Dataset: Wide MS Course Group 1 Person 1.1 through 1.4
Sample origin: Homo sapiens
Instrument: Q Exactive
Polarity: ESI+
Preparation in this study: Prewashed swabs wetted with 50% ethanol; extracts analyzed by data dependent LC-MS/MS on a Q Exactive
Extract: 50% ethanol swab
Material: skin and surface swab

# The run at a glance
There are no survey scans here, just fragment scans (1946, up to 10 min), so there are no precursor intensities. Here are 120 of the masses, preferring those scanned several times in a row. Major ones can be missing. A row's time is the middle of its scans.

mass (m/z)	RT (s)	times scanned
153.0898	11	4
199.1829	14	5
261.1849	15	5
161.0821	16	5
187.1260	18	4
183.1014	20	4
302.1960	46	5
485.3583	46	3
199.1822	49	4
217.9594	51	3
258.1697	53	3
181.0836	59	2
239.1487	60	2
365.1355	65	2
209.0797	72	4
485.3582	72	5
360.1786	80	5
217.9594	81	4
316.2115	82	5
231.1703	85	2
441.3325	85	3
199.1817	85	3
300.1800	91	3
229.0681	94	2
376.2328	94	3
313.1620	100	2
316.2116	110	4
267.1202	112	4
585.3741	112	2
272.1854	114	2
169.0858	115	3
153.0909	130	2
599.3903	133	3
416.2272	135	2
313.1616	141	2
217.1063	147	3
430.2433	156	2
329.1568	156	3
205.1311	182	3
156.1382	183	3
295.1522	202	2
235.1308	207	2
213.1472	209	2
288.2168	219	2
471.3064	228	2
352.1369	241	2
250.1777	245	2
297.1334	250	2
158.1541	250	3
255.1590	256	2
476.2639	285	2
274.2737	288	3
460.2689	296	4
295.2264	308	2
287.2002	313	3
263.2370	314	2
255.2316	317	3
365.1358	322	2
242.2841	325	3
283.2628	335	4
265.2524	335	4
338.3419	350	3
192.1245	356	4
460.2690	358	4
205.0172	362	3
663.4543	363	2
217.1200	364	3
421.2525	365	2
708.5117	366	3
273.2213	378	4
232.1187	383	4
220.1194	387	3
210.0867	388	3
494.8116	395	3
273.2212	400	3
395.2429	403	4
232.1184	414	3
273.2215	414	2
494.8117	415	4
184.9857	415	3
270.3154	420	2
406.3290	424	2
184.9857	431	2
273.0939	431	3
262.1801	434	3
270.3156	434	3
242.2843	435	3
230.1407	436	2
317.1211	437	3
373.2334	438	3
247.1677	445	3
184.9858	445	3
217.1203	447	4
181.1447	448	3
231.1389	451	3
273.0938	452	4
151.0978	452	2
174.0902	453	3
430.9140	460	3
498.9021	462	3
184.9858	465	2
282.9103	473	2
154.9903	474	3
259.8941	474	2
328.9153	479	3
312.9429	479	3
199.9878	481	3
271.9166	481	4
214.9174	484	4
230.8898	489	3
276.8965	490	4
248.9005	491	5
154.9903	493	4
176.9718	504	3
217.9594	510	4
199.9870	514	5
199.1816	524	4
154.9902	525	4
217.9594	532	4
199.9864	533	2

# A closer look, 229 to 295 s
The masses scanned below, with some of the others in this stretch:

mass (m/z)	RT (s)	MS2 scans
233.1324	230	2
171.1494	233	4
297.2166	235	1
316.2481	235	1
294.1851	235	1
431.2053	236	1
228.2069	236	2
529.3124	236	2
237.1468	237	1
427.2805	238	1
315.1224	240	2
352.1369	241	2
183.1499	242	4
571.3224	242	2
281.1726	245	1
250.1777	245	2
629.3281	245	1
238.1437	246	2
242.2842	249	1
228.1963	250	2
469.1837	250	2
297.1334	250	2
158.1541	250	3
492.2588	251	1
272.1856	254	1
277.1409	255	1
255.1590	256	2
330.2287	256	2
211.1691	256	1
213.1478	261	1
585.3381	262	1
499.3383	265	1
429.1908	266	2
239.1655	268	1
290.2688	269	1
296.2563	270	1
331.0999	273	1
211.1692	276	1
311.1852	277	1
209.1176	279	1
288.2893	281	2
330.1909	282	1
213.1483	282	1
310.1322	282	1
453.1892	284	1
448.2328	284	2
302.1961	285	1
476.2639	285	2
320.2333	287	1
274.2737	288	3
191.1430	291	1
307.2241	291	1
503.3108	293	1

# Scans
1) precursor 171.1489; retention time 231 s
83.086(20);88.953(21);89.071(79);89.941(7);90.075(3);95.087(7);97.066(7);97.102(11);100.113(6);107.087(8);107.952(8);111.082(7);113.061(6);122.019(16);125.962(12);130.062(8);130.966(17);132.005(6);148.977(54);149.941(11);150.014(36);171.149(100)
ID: The ion is C9H19N2O+. A better scan would help confirm this.

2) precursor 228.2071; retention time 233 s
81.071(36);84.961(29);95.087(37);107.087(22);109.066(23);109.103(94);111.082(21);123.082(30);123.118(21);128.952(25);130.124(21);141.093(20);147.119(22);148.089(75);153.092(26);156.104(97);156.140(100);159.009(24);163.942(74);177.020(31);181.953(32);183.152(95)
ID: Tentative composition C12H26N3O+. The call may need more than this one scan.

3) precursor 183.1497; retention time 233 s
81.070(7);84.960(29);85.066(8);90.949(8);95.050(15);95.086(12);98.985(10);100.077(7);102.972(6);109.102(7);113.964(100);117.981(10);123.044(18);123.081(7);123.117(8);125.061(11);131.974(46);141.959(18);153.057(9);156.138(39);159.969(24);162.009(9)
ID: Tentative composition C10H19N2O+. The call may need more than this one scan. Some main peaks are unassigned, so the spectrum may be mixed.

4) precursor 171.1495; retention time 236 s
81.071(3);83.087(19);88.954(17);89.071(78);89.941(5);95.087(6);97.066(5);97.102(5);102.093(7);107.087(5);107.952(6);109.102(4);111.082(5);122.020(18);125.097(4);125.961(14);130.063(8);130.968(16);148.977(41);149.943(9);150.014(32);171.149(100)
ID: C9H19N2O+; most likely C9H18N2O as [M+H]+. No structure assigned.

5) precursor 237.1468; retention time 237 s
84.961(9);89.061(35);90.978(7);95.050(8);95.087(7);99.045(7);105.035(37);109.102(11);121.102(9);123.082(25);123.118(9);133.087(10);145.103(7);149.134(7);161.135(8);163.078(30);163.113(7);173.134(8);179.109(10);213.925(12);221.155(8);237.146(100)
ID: Tentative composition C12H22NaO3+. A better scan would help confirm this.

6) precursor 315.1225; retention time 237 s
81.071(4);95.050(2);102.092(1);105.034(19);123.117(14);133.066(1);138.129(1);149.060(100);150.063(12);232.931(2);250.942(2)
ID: Tentatively Diethylene glycol dibenzoate, O=C(OCCOCCOC(=O)c1ccccc1)c1ccccc1 (C18H18O5, [M+H]+). Estimated probability 0.51.
Peak assignments: m/z 105.034 C7H5O+ | m/z 149.060 C9H9O2+
Possible structures for C18H18O5 [M+H]+ (probability): Diethylene glycol dibenzoate, O=C(OCCOCCOC(=O)c1ccccc1)c1ccccc1: 51% | other: 49%

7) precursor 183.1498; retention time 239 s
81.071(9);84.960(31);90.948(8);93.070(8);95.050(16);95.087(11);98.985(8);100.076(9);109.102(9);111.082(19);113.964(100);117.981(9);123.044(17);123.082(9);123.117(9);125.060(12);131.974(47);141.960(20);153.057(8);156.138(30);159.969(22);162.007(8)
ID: Precursor loses HCN to 156.138. Fragments with one fitting formula: 123.117 C9H15+, 109.102 C8H13+, 100.076 C5H10NO+, 95.050 C6H7O+, 93.070 C7H9+, 81.071 C6H9+.

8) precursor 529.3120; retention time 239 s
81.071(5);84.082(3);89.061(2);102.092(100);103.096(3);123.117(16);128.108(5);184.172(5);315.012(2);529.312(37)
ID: Fragments with one fitting formula: 128.108 C7H14NO+, 123.117 C9H15+, 102.092 C5H12NO+. Ranked ion formulas (unconfirmed): C26H45N2O9+ 0.11.

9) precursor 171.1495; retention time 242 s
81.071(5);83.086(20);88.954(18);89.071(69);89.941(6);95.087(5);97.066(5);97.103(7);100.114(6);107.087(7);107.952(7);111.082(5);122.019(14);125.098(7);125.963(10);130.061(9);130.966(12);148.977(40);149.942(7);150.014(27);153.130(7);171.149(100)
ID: C9H19N2O+; most likely C9H18N2O as [M+H]+. No structure assigned.

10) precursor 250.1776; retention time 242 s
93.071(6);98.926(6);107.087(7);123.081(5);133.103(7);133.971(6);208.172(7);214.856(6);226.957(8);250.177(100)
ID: The ion is C13H25NNaO2+. Another ion of the same compound would help confirm this.

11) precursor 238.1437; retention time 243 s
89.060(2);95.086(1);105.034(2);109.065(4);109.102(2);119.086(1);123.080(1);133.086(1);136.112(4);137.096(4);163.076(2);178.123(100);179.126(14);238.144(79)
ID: C13H20NO3+; most likely C13H19NO3 as [M+H]+. No structure assigned. Estimated probability 0.77.
Peak assignments: m/z 136.112 C9H14N+ | m/z 178.123 C11H16NO+ (C2H4O2 lost) | m/z 238.144 C13H20NO3+ precursor

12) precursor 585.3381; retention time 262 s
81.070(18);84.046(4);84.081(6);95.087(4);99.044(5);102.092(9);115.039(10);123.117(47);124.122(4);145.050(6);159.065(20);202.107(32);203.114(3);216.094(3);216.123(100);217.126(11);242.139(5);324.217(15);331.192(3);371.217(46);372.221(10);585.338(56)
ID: Tentative composition C29H49N2O10+. Estimated probability 0.58.
Peak assignments: m/z 81.070 C6H9+ | m/z 84.046 C4H6NO+ | m/z 84.081 C5H10N+ | m/z 99.044 C5H7O2+ | m/z 102.092 C5H12NO+ | m/z 115.039 C5H7O3+ | m/z 123.117 C9H15+ | m/z 145.050 C6H9O4+ | m/z 159.065 C7H11O4+ | m/z 202.107 C9H16NO4+ | m/z 216.123 C10H18NO4+ | m/z 242.139 C12H20NO4+ | m/z 324.217 C18H30NO4+ | m/z 585.338 C29H49N2O10+ precursor

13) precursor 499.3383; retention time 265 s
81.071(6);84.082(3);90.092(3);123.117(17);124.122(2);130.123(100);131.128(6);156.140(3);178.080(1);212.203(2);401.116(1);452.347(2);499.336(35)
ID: Fragments with one fitting formula: 130.123 C7H16NO+, 123.117 C9H15+. Ranked ion formulas (unconfirmed): C26H47N2O7+ 0.11.

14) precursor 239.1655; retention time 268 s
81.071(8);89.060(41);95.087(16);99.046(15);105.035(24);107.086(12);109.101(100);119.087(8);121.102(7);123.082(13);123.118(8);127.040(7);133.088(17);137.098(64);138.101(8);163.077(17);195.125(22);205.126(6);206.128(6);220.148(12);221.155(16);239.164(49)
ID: Precursor loses H2O to 221.155. Fragments with one fitting formula: 109.101 C8H13+, 107.086 C8H11+, 89.060 C4H9O2+. Commonly read as 89.060 (polyethylene glycol unit), though other structures fit.

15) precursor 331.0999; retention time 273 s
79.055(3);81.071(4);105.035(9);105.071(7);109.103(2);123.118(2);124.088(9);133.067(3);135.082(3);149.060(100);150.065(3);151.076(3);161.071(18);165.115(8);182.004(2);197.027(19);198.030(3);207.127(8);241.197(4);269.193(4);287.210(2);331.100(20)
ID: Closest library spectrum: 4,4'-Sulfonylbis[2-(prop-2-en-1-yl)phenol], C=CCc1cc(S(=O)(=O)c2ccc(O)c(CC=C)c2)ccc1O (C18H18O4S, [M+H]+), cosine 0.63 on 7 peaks; too weak to name it.

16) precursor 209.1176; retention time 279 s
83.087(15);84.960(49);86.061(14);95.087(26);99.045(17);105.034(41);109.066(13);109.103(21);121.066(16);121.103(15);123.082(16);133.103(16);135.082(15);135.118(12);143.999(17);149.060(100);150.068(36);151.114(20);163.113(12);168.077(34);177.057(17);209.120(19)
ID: Tentative composition C12H17O3+. A better scan would help confirm this.

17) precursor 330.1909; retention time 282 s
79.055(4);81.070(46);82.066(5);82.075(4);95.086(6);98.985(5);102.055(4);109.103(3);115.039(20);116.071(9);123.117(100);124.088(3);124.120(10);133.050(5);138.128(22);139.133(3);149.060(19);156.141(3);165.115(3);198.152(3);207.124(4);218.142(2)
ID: C16H28NO6+; most likely C16H27NO6 as [M+H]+. No structure assigned. Estimated probability 0.96. Likely class: Fatty Acyls.
Peak assignments: m/z 79.055 C6H7+ | m/z 81.070 C6H9+ | m/z 82.066 C5H8N+ | m/z 95.086 C7H11+ | m/z 115.039 C5H7O3+ | m/z 116.071 C5H10NO2+ | m/z 123.117 C9H15+ | m/z 133.050 C5H9O4+ | m/z 138.128 C9H16N+ | m/z 149.060 C9H9O2+

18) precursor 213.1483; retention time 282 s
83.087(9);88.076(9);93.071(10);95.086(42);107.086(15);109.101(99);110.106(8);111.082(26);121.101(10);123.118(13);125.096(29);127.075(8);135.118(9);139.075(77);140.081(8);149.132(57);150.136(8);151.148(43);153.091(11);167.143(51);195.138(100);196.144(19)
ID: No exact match. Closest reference: gamma-Undecalactone, CCCCCCCC1CCC(=O)O1 ([M+H]+ 185.1536), shifted by +27.9949 (+CO). So [M+H]+ of C12H20O3. The scaffold is a hypothesis.
Peak assignments: m/z 95.086 C7H11+ | m/z 107.086 C8H11+ | m/z 109.101 C8H13+ | m/z 121.101 C9H13+ (C3H8O3 lost) | m/z 125.096 C8H13O+ (C4H8O2 lost) | m/z 127.075 C7H11O2+ (C5H10O lost) | m/z 139.075 C8H11O2+ (C4H10O lost) | m/z 149.132 C11H17+ (CH2O2 + H2O lost) | m/z 153.091 C9H13O2+ (C3H8O lost) | m/z 167.143 C11H19O+ (CH2O2 lost) | m/z 195.138 C12H19O2+ (H2O lost)

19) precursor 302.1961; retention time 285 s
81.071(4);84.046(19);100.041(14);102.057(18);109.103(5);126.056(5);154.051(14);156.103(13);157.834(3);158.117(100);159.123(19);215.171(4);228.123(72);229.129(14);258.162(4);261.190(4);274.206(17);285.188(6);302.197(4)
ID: Ranked ion formulas (unconfirmed): C15H28NO5+ 0.22.

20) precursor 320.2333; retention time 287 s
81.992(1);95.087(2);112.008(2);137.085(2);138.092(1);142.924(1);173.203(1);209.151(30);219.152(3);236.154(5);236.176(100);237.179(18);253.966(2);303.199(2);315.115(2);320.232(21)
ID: Ranked ion formulas (unconfirmed): C18H30N3O2+ 0.11.

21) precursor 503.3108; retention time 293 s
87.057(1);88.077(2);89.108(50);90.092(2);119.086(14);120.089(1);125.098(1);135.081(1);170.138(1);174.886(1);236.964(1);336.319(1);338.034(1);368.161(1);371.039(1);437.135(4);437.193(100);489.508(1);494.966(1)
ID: Fragments with one fitting formula: 119.086 C9H11+, 89.108 C4H13N2+.

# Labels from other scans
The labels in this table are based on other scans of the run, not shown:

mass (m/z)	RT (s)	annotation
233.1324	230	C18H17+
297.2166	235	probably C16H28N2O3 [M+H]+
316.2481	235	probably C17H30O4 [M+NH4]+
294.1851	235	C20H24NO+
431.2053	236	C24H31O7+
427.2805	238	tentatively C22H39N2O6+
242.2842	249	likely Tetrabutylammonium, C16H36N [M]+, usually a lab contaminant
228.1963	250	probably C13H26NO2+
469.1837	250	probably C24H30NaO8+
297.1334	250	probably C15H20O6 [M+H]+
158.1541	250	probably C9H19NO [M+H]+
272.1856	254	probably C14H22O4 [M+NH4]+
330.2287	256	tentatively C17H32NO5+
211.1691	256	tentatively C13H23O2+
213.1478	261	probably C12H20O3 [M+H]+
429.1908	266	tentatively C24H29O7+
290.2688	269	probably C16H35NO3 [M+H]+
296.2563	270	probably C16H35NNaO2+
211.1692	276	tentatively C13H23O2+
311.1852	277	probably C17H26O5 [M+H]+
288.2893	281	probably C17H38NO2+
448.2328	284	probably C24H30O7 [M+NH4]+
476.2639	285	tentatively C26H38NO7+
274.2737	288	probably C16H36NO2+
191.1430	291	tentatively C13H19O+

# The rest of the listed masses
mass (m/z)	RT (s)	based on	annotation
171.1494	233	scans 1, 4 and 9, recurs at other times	probably C9H18N2O [M+H]+ (perhaps background, or a peak's tail)
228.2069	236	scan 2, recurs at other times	tentatively C12H26N3O+ (perhaps background, or a peak's tail)
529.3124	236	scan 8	no label
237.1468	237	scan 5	tentatively C12H22NaO3+
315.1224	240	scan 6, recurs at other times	tentatively Diethylene glycol dibenzoate, C18H18O5 [M+H]+, usually a lab contaminant (perhaps background, or a peak's tail)
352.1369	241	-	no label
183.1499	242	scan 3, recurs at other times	tentatively C10H19N2O+ (the spectrum may be mixed) (perhaps background, or a peak's tail)
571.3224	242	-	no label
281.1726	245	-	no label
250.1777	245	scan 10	probably C13H25NNaO2+
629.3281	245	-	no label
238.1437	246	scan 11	probably C13H19NO3 [M+H]+
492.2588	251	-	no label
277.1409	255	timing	probably [M+Na]+ of the molecule that gives 272.1856 (C14H22O4)
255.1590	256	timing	probably [M+H]+ of the molecule that gives 272.1856 (C14H22O4)
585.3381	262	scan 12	tentatively C29H49N2O10+
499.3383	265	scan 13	no label
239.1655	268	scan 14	no label
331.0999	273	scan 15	no label
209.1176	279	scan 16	tentatively C12H17O3+
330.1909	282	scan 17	probably C16H27NO6 [M+H]+
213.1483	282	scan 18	probably C12H20O3 [M+H]+
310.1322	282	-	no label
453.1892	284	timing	probably [M+Na]+ of the molecule that gives 448.2328 (C24H30O7)
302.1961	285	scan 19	no label
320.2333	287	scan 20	no label
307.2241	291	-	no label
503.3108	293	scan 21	no label

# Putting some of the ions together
- At 254 s, 3 masses probably come from one molecule, C14H22O4: 272.1856 [M+NH4]+, 255.1590 [M+H]+ and 277.1409 [M+Na]+.
- At 284 s, 2 masses probably come from one molecule, C24H30O7: 448.2328 [M+NH4]+ and 453.1892 [M+Na]+.